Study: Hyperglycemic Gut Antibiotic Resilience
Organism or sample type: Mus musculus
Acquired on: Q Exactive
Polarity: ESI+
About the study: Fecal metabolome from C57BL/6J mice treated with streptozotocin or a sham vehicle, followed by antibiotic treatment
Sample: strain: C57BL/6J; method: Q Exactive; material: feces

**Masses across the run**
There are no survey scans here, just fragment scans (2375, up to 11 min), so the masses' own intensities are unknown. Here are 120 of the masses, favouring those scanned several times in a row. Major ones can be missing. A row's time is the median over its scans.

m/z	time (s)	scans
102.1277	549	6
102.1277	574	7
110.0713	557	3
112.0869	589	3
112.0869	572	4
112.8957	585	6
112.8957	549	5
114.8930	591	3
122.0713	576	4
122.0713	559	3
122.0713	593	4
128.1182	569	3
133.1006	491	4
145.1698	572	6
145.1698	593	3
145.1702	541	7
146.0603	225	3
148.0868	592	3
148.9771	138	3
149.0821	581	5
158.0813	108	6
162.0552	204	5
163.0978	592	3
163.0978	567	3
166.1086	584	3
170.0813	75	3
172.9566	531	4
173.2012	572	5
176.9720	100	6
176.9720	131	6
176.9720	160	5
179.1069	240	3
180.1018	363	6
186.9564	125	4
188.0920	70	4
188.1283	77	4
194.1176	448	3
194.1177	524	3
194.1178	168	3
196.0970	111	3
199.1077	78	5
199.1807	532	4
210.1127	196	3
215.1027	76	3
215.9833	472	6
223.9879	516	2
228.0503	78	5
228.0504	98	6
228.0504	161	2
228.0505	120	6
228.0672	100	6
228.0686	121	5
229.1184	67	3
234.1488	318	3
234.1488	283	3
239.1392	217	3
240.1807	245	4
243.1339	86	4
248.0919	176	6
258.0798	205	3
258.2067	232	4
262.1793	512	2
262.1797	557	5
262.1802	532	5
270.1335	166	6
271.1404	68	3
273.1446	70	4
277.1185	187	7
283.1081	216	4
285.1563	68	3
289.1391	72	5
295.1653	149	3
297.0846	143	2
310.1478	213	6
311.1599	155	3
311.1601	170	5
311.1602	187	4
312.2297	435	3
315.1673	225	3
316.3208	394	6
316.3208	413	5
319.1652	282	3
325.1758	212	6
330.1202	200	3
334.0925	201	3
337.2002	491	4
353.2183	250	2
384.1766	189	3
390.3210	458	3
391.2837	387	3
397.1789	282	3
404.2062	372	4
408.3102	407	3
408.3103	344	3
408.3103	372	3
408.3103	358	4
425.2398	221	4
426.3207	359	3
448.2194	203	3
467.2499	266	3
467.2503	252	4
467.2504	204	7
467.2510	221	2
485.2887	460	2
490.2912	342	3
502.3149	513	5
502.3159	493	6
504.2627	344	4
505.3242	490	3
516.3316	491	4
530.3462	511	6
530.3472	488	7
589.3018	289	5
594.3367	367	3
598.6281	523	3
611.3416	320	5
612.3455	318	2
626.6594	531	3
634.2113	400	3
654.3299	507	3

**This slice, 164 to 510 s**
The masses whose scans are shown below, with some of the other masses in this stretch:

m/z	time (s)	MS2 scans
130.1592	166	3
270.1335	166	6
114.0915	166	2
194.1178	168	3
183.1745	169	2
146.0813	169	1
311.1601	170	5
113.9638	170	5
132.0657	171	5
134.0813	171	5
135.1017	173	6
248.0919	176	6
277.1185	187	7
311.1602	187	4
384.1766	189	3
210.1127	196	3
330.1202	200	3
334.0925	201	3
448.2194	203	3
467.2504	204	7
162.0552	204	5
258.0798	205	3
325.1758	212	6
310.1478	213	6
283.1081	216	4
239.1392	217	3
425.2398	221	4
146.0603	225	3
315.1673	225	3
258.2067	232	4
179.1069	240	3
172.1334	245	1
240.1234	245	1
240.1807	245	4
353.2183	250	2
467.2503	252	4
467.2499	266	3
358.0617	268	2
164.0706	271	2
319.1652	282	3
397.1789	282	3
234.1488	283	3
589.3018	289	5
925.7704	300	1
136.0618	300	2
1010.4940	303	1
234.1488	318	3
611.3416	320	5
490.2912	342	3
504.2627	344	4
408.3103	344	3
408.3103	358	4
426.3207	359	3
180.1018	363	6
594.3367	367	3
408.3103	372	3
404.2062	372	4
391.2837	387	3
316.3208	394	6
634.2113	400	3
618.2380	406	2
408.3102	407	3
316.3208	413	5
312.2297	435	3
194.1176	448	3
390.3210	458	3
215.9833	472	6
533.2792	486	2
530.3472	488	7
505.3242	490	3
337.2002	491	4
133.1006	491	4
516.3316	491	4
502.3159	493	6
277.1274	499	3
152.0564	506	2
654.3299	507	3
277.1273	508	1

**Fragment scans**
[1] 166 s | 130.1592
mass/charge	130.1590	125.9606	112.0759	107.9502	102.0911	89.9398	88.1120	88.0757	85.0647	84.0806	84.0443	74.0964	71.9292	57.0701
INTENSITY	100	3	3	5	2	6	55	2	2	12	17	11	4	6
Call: Best ion formula, uncertain: C8H20N+. Confidence 0.78. Likely class: Organonitrogen compounds.
Assigned peaks:
  57.0701 C4H9+ (C4H11N lost)
  74.0964 C4H12N+ (C4H8 lost)
  88.1120 C5H14N+ (C3H6 lost)
  130.1590 C8H20N+ precursor

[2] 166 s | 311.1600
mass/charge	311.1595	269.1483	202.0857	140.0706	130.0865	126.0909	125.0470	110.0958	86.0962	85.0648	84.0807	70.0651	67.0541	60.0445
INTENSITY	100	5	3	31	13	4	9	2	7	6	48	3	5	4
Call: Likely formula C15H22N2O5 ([M+H]+, ion C15H23N2O5+). Confidence 0.87. Likely class: Carboxylic acids and derivatives.
Assigned peaks:
  60.0445 C2H6NO+
  67.0541 C5H7+
  70.0651 C4H8N+
  84.0807 C5H10N+
  85.0648 C5H9O+
  86.0962 C5H12N+
  110.0958 C7H12N+
  125.0470 C6H7NO2+•
  126.0909 C7H12NO+
  130.0865 C6H12NO2+
  140.0706 C7H10NO2+
  202.0857 C12H12NO2+
  269.1483 C13H21N2O4+ (C2H2O lost)
  311.1595 C15H23N2O5+ precursor

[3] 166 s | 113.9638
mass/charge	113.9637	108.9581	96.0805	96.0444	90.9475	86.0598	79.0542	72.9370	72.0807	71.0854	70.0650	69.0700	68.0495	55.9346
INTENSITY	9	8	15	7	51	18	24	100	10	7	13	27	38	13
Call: Likely iron adduct ion: FeC2H4NO+. Confidence 0.97.

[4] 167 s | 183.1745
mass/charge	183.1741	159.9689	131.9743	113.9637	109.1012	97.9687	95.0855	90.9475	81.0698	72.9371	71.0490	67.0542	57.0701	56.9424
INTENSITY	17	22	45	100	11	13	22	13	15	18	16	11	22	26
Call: Likely formula C12H22O ([M+H]+, ion C12H23O+). Some main peaks are unassigned, so the spectrum may be mixed.

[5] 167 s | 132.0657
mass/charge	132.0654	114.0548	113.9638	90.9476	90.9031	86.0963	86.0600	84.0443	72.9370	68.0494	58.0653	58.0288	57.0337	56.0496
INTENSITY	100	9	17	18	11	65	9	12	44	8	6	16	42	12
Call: Likely formula C5H9NO3 ([M+H]+, ion C5H10NO3+).

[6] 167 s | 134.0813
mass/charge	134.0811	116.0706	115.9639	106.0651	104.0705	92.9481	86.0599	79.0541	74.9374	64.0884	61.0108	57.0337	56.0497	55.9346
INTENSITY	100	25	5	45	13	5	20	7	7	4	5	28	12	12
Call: Likely formula C5H11NO3 ([M+H]+, ion C5H12NO3+). A better scan would help confirm this. Confidence 0.84.
Possible structures for C5H11NO3 [M+H]+ (probability):
  [4-(hydroxymethyl)-1,3-oxazolidin-4-yl]methanol, OCC1(CO)COCN1 (31%)
  6-amino-1,3-dioxepan-5-ol, NC1COCOCC1O (3%)
  none of these (66%)
Assigned peaks:
  56.0497 C3H6N+ (C2H6O3 lost)
  57.0337 C3H5O+ (C2H7NO2 lost)
  86.0599 C4H8NO+ (CH4O2 lost)
  104.0705 C4H10NO2+ (CH2O lost)
  116.0706 C5H10NO2+ (H2O lost)
  134.0811 C5H12NO3+ precursor

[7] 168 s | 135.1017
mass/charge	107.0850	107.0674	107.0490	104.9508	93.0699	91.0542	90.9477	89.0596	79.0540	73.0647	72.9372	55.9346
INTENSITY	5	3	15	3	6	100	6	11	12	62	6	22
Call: Composition C6H15O3+; not identified further. Some main peaks are unassigned, so the spectrum may be mixed.

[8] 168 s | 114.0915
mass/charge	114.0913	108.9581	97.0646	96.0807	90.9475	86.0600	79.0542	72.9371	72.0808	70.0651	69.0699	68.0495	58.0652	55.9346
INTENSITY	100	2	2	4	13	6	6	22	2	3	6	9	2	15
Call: Likely formula C6H11NO ([M+H]+, ion C6H12NO+).

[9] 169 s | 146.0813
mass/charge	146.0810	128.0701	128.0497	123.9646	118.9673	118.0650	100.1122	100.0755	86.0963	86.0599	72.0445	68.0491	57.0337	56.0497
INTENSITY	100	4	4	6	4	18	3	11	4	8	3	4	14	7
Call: Likely formula C6H11NO3 ([M+H]+, ion C6H12NO3+). Confidence 0.75.
Assigned peaks:
  56.0497 C3H6N+ (C3H6O3 lost)
  57.0337 C3H5O+ (C3H7NO2 lost)
  68.0491 C4H6N+ (C2H6O3 lost)
  72.0445 C3H6NO+ (C3H6O2 lost)
  86.0599 C4H8NO+ (C2H4O2 lost)
  100.0755 C5H10NO+ (CH2O2 lost)
  128.0701 C6H10NO2+ (H2O lost)
  146.0810 C6H12NO3+ precursor

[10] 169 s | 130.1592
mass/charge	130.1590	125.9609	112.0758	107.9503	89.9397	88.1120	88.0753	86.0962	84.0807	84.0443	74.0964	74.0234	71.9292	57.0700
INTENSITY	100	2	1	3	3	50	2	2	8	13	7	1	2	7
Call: Best ion formula, uncertain: C8H20N+. Confidence 0.78.
Assigned peaks:
  57.0700 C4H9+ (C4H11N lost)
  74.0964 C4H12N+ (C4H8 lost)
  86.0962 C5H12N+ (C3H8 lost)
  88.1120 C5H14N+ (C3H6 lost)
  130.1590 C8H20N+ precursor

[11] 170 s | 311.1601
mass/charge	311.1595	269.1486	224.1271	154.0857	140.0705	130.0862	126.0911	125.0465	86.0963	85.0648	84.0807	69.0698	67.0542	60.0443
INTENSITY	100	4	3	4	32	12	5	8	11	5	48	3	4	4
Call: Likely formula C15H22N2O5 ([M+H]+, ion C15H23N2O5+). Confidence 0.87. Likely class: Carboxylic acids and derivatives.
Assigned peaks:
  60.0443 C2H6NO+
  67.0542 C5H7+
  69.0698 C5H9+
  84.0807 C5H10N+
  85.0648 C5H9O+
  86.0963 C5H12N+
  125.0465 C6H7NO2+•
  126.0911 C7H12NO+
  130.0862 C6H12NO2+
  140.0705 C7H10NO2+
  154.0857 C8H12NO2+
  224.1271 C12H18NO3+ (C3H5NO2 lost)
  269.1486 C13H21N2O4+ (C2H2O lost)
  311.1595 C15H23N2O5+ precursor

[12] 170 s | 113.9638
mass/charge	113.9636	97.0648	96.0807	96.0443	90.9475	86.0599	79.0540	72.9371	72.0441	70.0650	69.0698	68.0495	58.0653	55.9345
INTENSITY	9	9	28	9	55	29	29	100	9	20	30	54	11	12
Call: Likely iron adduct ion: FeC2H4NO+. Confidence 0.97.

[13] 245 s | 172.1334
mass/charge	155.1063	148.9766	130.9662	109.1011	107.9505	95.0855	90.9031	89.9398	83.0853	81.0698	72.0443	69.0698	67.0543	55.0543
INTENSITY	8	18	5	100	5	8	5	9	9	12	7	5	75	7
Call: Likely formula C9H14O2 ([M+NH4]+, ion C9H18NO2+). Confidence 0.80.
Assigned peaks:
  55.0543 C4H7+
  67.0543 C5H7+
  69.0698 C5H9+
  81.0698 C6H9+ (C3H9NO2 lost)
  83.0853 C6H11+ (C3H7NO2 lost)
  95.0855 C7H11+ (C2H7NO2 lost)
  109.1011 C8H13+ (CH5NO2 lost)
  155.1063 C9H15O2+ (NH3 lost)

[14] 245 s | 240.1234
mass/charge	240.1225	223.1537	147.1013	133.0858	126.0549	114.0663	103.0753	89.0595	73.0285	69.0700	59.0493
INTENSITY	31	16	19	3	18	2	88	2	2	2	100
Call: Best ion formula, uncertain: C12H18NO4+. Confidence 0.51.
Assigned peaks:
  59.0493 C3H7O+
  103.0753 C5H11O2+
  126.0549 C6H8NO2+
  147.1013 C7H15O3+ (C5H3NO lost)
  240.1225 C12H18NO4+ precursor

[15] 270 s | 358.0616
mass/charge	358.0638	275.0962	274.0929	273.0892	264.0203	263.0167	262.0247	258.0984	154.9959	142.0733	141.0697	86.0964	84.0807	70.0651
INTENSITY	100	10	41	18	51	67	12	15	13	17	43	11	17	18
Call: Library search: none. Ranked ion formulas (unconfirmed): C14H17ClN3O4S+ 0.10. By mass alone: 141.0697 C11H9+, 86.0964 C5H12N+, 84.0807 C5H10N+, 70.0651 C4H8N+. Commonly read as 86.0964 (leucine or isoleucine immonium), 84.0807 (lysine or pipecolate immonium), 70.0651 (proline immonium), though other structures fit.

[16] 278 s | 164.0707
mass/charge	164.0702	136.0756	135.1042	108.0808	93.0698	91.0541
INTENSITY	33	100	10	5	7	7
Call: Likely formula C9H9NO2 ([M+H]+, ion C9H10NO2+). Confidence 0.89.
Possible structures for C9H9NO2 [M+H]+ (probability):
  (5-prop-1-en-2-yl-2-pyridinyl) formate, C=C(C)c1ccc(OC=O)nc1 (12%)
  none of these (88%)
Assigned peaks:
  91.0541 C7H7+ (C2H3NO2 lost)
  93.0698 C7H9+ (C2HNO2 lost)
  108.0808 C7H10N+ (C2O2 lost)
  136.0756 C8H10NO+ (CO lost)
  164.0702 C9H10NO2+ precursor

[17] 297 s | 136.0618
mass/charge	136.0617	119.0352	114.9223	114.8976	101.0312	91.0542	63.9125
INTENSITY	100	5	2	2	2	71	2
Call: Best ion formula, uncertain: C5H6N5+.

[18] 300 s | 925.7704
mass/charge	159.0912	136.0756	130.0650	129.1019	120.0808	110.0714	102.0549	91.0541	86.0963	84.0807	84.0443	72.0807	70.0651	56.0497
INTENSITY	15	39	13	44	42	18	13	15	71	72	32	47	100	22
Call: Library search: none. No confident formula. By mass alone: 159.0912 C10H11N2+, 136.0756 C8H10NO+, 130.0650 C9H8N+, 120.0808 C8H10N+, 102.0549 C4H8NO2+, 91.0541 C7H7+, 86.0963 C5H12N+, 84.0807 C5H10N+, 84.0443 C4H6NO+, 72.0807 C4H10N+, 70.0651 C4H8N+, 56.0497 C3H6N+. Commonly read as 136.0756 (tyrosine immonium), 120.0808 (phenylalanine immonium), 91.0541 (benzyl or tropylium), though other structures fit.

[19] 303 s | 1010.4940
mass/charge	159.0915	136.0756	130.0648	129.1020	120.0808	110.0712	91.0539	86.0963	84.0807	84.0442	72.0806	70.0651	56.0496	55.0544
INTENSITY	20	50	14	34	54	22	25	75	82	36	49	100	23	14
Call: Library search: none. No confident formula. By mass alone: 159.0915 C10H11N2+, 130.0648 C9H8N+, 120.0808 C8H10N+, 91.0539 C7H7+, 86.0963 C5H12N+, 84.0807 C5H10N+, 84.0442 C4H6NO+, 72.0806 C4H10N+, 70.0651 C4H8N+, 56.0496 C3H6N+, 55.0544 C4H7+. Commonly read as 159.0915 (tryptophan immonium), 120.0808 (phenylalanine immonium), 91.0539 (benzyl or tropylium), though other structures fit.

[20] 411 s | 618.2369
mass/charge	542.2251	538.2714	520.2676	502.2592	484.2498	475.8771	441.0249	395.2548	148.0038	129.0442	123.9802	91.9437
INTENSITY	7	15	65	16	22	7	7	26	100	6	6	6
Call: [M+Na]+ of C26H45NO10S2; a weak lead is 3-Sulfocholyltaurine, CC(CCC(=O)NCCS(=O)(=O)O)C1CCC2C3C(O)CC4CC(OS(=O)(=O)O)CCC4(C)C3CC(O)C12C or something close to it. Confidence 0.51. Likely class: Steroids and steroid derivatives.
Possible structures for C26H45NO10S2 [M+Na]+ (probability):
  3-Sulfocholyltaurine, CC(CCC(=O)NCCS(=O)(=O)O)C1CCC2C3C(O)CC4CC(OS(=O)(=O)O)CCC4(C)C3CC(O)C12C (14%)
  CC(CCC(=O)NCCS(=O)(=O)O)C1CCC2C3C(OS(=O)(=O)O)CC4CC(O)CCC4(C)C3CC(O)C12C (9%)
  CC(CCC(=O)NCCS(=O)(=O)O)C1CCC2C3C(OS(=O)(=O)O)C(O)C4CC(O)CCC4(C)C3CCC12C (7%)
  none of these (70%)
Assigned peaks:
  148.0038 C2H7NNaO3S+
  538.2714 C26H43NaO10+•
  542.2251 C26H40NO7S2+

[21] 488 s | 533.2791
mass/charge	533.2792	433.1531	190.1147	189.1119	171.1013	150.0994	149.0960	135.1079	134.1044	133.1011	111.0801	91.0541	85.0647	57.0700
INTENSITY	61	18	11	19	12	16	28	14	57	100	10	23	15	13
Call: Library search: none. No confident formula. By mass alone: 133.1011 C10H13+, 91.0541 C7H7+, 57.0700 C4H9+. Commonly read as 91.0541 (benzyl or tropylium), though other structures fit.

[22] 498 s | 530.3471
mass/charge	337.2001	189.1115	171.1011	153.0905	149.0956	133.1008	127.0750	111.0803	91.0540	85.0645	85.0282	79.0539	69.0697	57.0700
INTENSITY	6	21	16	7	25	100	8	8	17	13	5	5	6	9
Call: Likely formula C31H44O6 ([M+NH4]+, ion C31H48NO6+). Confidence 0.90. Likely class: Benzene and substituted derivatives.
Assigned peaks:
  57.0700 C4H9+
  69.0697 C5H9+
  79.0539 C6H7+
  85.0282 C4H5O2+
  85.0645 C5H9O+
  91.0540 C7H7+
  111.0803 C7H11O+
  127.0750 C7H11O2+
  133.1008 C10H13+
  149.0956 C10H13O+
  153.0905 C9H13O2+
  171.1011 C9H15O3+
  189.1115 C9H17O4+
  337.2001 C19H29O5+

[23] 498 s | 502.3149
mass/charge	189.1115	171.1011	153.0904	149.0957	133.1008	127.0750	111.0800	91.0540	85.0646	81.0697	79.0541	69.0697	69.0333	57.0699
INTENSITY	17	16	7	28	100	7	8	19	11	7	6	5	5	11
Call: [M+NH4]+ of C29H40O6; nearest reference CCCc1ccc(C2OC(C(O)CO)C3OC(c4ccc(CCC)cc4)OC(CCC)C3O2)cc1, or a close isomer. (Benzenoids > Benzene and substituted derivatives).
Assigned peaks:
  79.0541 C6H7+
  85.0646 C5H9O+
  91.0540 C7H7+
  133.1008 C10H13+
  149.0957 C10H13O+
  153.0904 C9H13O2+
  171.1011 C9H15O3+
  189.1115 C9H17O4+

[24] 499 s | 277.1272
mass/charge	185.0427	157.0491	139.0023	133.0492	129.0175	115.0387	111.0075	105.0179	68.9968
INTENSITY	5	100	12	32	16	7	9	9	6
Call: C12H20O7, seen as [M+H]+. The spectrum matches Triethyl citrate, C(=O)(OCC)C(O)(CC(=O)OCC)CC(=O)OCC (MSI level 2). (Organic acids and derivatives > Carboxylic acids and derivatives).
Assigned peaks:
  68.9968 C3HO2+
  105.0179 C3H5O4+
  111.0075 C5H3O3+
  115.0387 C5H7O3+
  129.0175 C5H5O4+
  133.0492 C5H9O4+
  157.0491 C7H9O4+

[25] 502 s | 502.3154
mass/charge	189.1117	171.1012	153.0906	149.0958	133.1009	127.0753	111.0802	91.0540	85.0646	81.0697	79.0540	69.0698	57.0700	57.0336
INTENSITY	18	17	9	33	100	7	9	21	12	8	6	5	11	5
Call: Level 3: C29H40O6 | [M+NH4]+ | CCCc1ccc(C2OC(C(O)CO)C3OC(c4ccc(CCC)cc4)OC(CCC)C3O2)cc1 or isomer. Class: Benzene and substituted derivatives.
Assigned peaks:
  79.0540 C6H7+
  85.0646 C5H9O+
  91.0540 C7H7+
  133.1009 C10H13+
  149.0958 C10H13O+
  153.0906 C9H13O2+
  171.1012 C9H15O3+
  189.1117 C9H17O4+

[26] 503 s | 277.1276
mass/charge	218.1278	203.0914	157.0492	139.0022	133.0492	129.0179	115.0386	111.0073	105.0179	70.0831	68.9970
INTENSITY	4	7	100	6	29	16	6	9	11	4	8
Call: Neutral formula C12H20O7 ([M+H]+); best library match Triethyl citrate, SMILES CCOC(=O)CC(O)(CC(=O)OCC)C(=O)OCC. Belongs to Organic acids and derivatives > Carboxylic acids and derivatives.
Assigned peaks:
  68.9970 C3HO2+
  105.0179 C3H5O4+
  111.0073 C5H3O3+
  115.0386 C5H7O3+
  129.0179 C5H5O4+
  133.0492 C5H9O4+
  157.0492 C7H9O4+
  203.0914 C9H15O5+ (C3H6O2 lost)

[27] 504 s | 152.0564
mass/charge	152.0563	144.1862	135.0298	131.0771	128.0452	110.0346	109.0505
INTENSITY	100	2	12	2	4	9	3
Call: Composition C5H6N5O+; not identified further. Confidence 1.00. Likely class: Imidazopyrimidines.
Assigned peaks:
  109.0505 C4H5N4+ (HNCO lost)
  110.0346 C4H4N3O+ (CH2N2 lost)
  135.0298 C5H3N4O+ (NH3 lost)
  152.0563 C5H6N5O+ precursor

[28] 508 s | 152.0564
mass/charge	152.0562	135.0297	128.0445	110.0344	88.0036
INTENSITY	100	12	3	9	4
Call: Composition C5H6N5O+; not identified further. Confidence 1.00. Likely class: Imidazopyrimidines.
Assigned peaks:
  110.0344 C4H4N3O+ (CH2N2 lost)
  135.0297 C5H3N4O+ (NH3 lost)
  152.0562 C5H6N5O+ precursor

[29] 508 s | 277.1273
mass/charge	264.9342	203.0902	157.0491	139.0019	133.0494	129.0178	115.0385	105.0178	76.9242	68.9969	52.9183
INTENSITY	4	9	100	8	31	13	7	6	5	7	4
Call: Neutral formula C12H20O7 ([M+H]+); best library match Triethyl citrate, SMILES CCOC(=O)CC(O)(CC(=O)OCC)C(=O)OCC. (Organic acids and derivatives > Carboxylic acids and derivatives).
Assigned peaks:
  68.9969 C3HO2+
  105.0178 C3H5O4+
  115.0385 C5H7O3+
  129.0178 C5H5O4+
  133.0494 C5H9O4+
  157.0491 C7H9O4+
  203.0902 C9H15O5+ (C3H6O2 lost)

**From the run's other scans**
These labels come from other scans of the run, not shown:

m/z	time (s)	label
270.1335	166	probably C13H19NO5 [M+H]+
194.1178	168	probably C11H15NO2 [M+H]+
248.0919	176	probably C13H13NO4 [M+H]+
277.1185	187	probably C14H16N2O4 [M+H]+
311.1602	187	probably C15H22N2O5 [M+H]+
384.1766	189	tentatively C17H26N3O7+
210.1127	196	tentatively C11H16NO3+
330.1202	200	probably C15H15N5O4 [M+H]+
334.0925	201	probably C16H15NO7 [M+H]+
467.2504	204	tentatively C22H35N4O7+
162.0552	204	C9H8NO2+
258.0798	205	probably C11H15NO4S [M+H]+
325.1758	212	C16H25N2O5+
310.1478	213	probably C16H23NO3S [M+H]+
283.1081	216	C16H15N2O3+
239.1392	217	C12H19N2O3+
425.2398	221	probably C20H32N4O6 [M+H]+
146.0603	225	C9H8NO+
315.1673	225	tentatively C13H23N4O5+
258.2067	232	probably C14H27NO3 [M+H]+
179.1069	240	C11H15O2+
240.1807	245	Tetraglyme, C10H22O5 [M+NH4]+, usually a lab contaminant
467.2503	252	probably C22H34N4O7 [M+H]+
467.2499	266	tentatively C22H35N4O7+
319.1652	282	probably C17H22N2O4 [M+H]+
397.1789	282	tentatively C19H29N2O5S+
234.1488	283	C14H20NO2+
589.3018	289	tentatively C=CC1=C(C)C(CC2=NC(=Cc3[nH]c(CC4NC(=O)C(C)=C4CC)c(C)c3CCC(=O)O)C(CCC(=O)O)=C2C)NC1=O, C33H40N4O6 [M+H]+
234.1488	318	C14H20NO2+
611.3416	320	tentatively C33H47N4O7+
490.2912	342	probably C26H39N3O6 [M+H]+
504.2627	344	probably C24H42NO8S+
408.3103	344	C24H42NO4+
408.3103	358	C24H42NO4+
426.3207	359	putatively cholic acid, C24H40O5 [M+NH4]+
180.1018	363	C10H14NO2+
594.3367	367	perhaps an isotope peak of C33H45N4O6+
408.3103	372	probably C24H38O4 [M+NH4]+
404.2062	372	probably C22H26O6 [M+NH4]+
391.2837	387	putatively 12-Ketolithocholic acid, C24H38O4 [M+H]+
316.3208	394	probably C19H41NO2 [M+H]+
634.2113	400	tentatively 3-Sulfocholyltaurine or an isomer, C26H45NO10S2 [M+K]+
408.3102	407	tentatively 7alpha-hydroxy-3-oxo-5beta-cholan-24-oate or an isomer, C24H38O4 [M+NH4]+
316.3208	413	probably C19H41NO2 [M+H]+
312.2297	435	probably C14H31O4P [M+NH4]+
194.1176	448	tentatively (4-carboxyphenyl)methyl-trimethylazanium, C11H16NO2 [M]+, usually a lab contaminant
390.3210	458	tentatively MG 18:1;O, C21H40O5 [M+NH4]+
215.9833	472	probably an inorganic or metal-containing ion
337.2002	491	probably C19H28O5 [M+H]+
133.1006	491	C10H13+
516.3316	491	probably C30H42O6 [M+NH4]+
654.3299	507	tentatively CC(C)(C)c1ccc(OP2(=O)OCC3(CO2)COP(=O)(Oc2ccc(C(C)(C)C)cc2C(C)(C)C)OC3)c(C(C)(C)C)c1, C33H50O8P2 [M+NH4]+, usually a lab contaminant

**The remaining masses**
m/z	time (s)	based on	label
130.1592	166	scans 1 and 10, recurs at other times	tentatively C8H20N+ (perhaps background, or a peak's tail)
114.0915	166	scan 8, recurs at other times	probably C6H11NO [M+H]+ (perhaps background, or a peak's tail)
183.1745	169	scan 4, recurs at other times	probably C12H22O [M+H]+ (the spectrum may be mixed) (perhaps background, or a peak's tail)
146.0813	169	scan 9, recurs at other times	probably C6H11NO3 [M+H]+ (perhaps background, or a peak's tail)
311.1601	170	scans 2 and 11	probably C15H22N2O5 [M+H]+
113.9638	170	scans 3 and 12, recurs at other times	probably an iron adduct ion (perhaps background, or a peak's tail)
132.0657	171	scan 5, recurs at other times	probably C5H9NO3 [M+H]+ (perhaps background, or a peak's tail)
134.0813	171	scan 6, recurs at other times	probably C5H11NO3 [M+H]+ (perhaps background, or a peak's tail)
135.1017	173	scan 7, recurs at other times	probably C6H15O3+ (the spectrum may be mixed) (perhaps background, or a peak's tail)
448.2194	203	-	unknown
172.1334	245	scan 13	probably C9H14O2 [M+NH4]+
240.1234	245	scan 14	tentatively C12H18NO4+
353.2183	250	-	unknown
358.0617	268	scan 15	unknown
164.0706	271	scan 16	probably C9H9NO2 [M+H]+
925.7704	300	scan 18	unknown
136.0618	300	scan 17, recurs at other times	tentatively C5H6N5+ (perhaps background, or a peak's tail)
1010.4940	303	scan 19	unknown
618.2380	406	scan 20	tentatively 3-Sulfocholyltaurine or an isomer, C26H45NO10S2 [M+Na]+
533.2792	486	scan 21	unknown
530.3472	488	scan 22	probably C31H44O6 [M+NH4]+
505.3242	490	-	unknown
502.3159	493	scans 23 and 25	tentatively CCCc1ccc(C2OC(C(O)CO)C3OC(c4ccc(CCC)cc4)OC(CCC)C3O2)cc1 or an isomer, C29H40O6 [M+NH4]+
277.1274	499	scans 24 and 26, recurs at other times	putatively Triethyl citrate, C12H20O7 [M+H]+, usually a lab contaminant (perhaps background, or a peak's tail)
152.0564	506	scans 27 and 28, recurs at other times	C5H6N5O+ (perhaps background, or a peak's tail)
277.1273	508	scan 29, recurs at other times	putatively Triethyl citrate, C12H20O7 [M+H]+, usually a lab contaminant (perhaps background, or a peak's tail)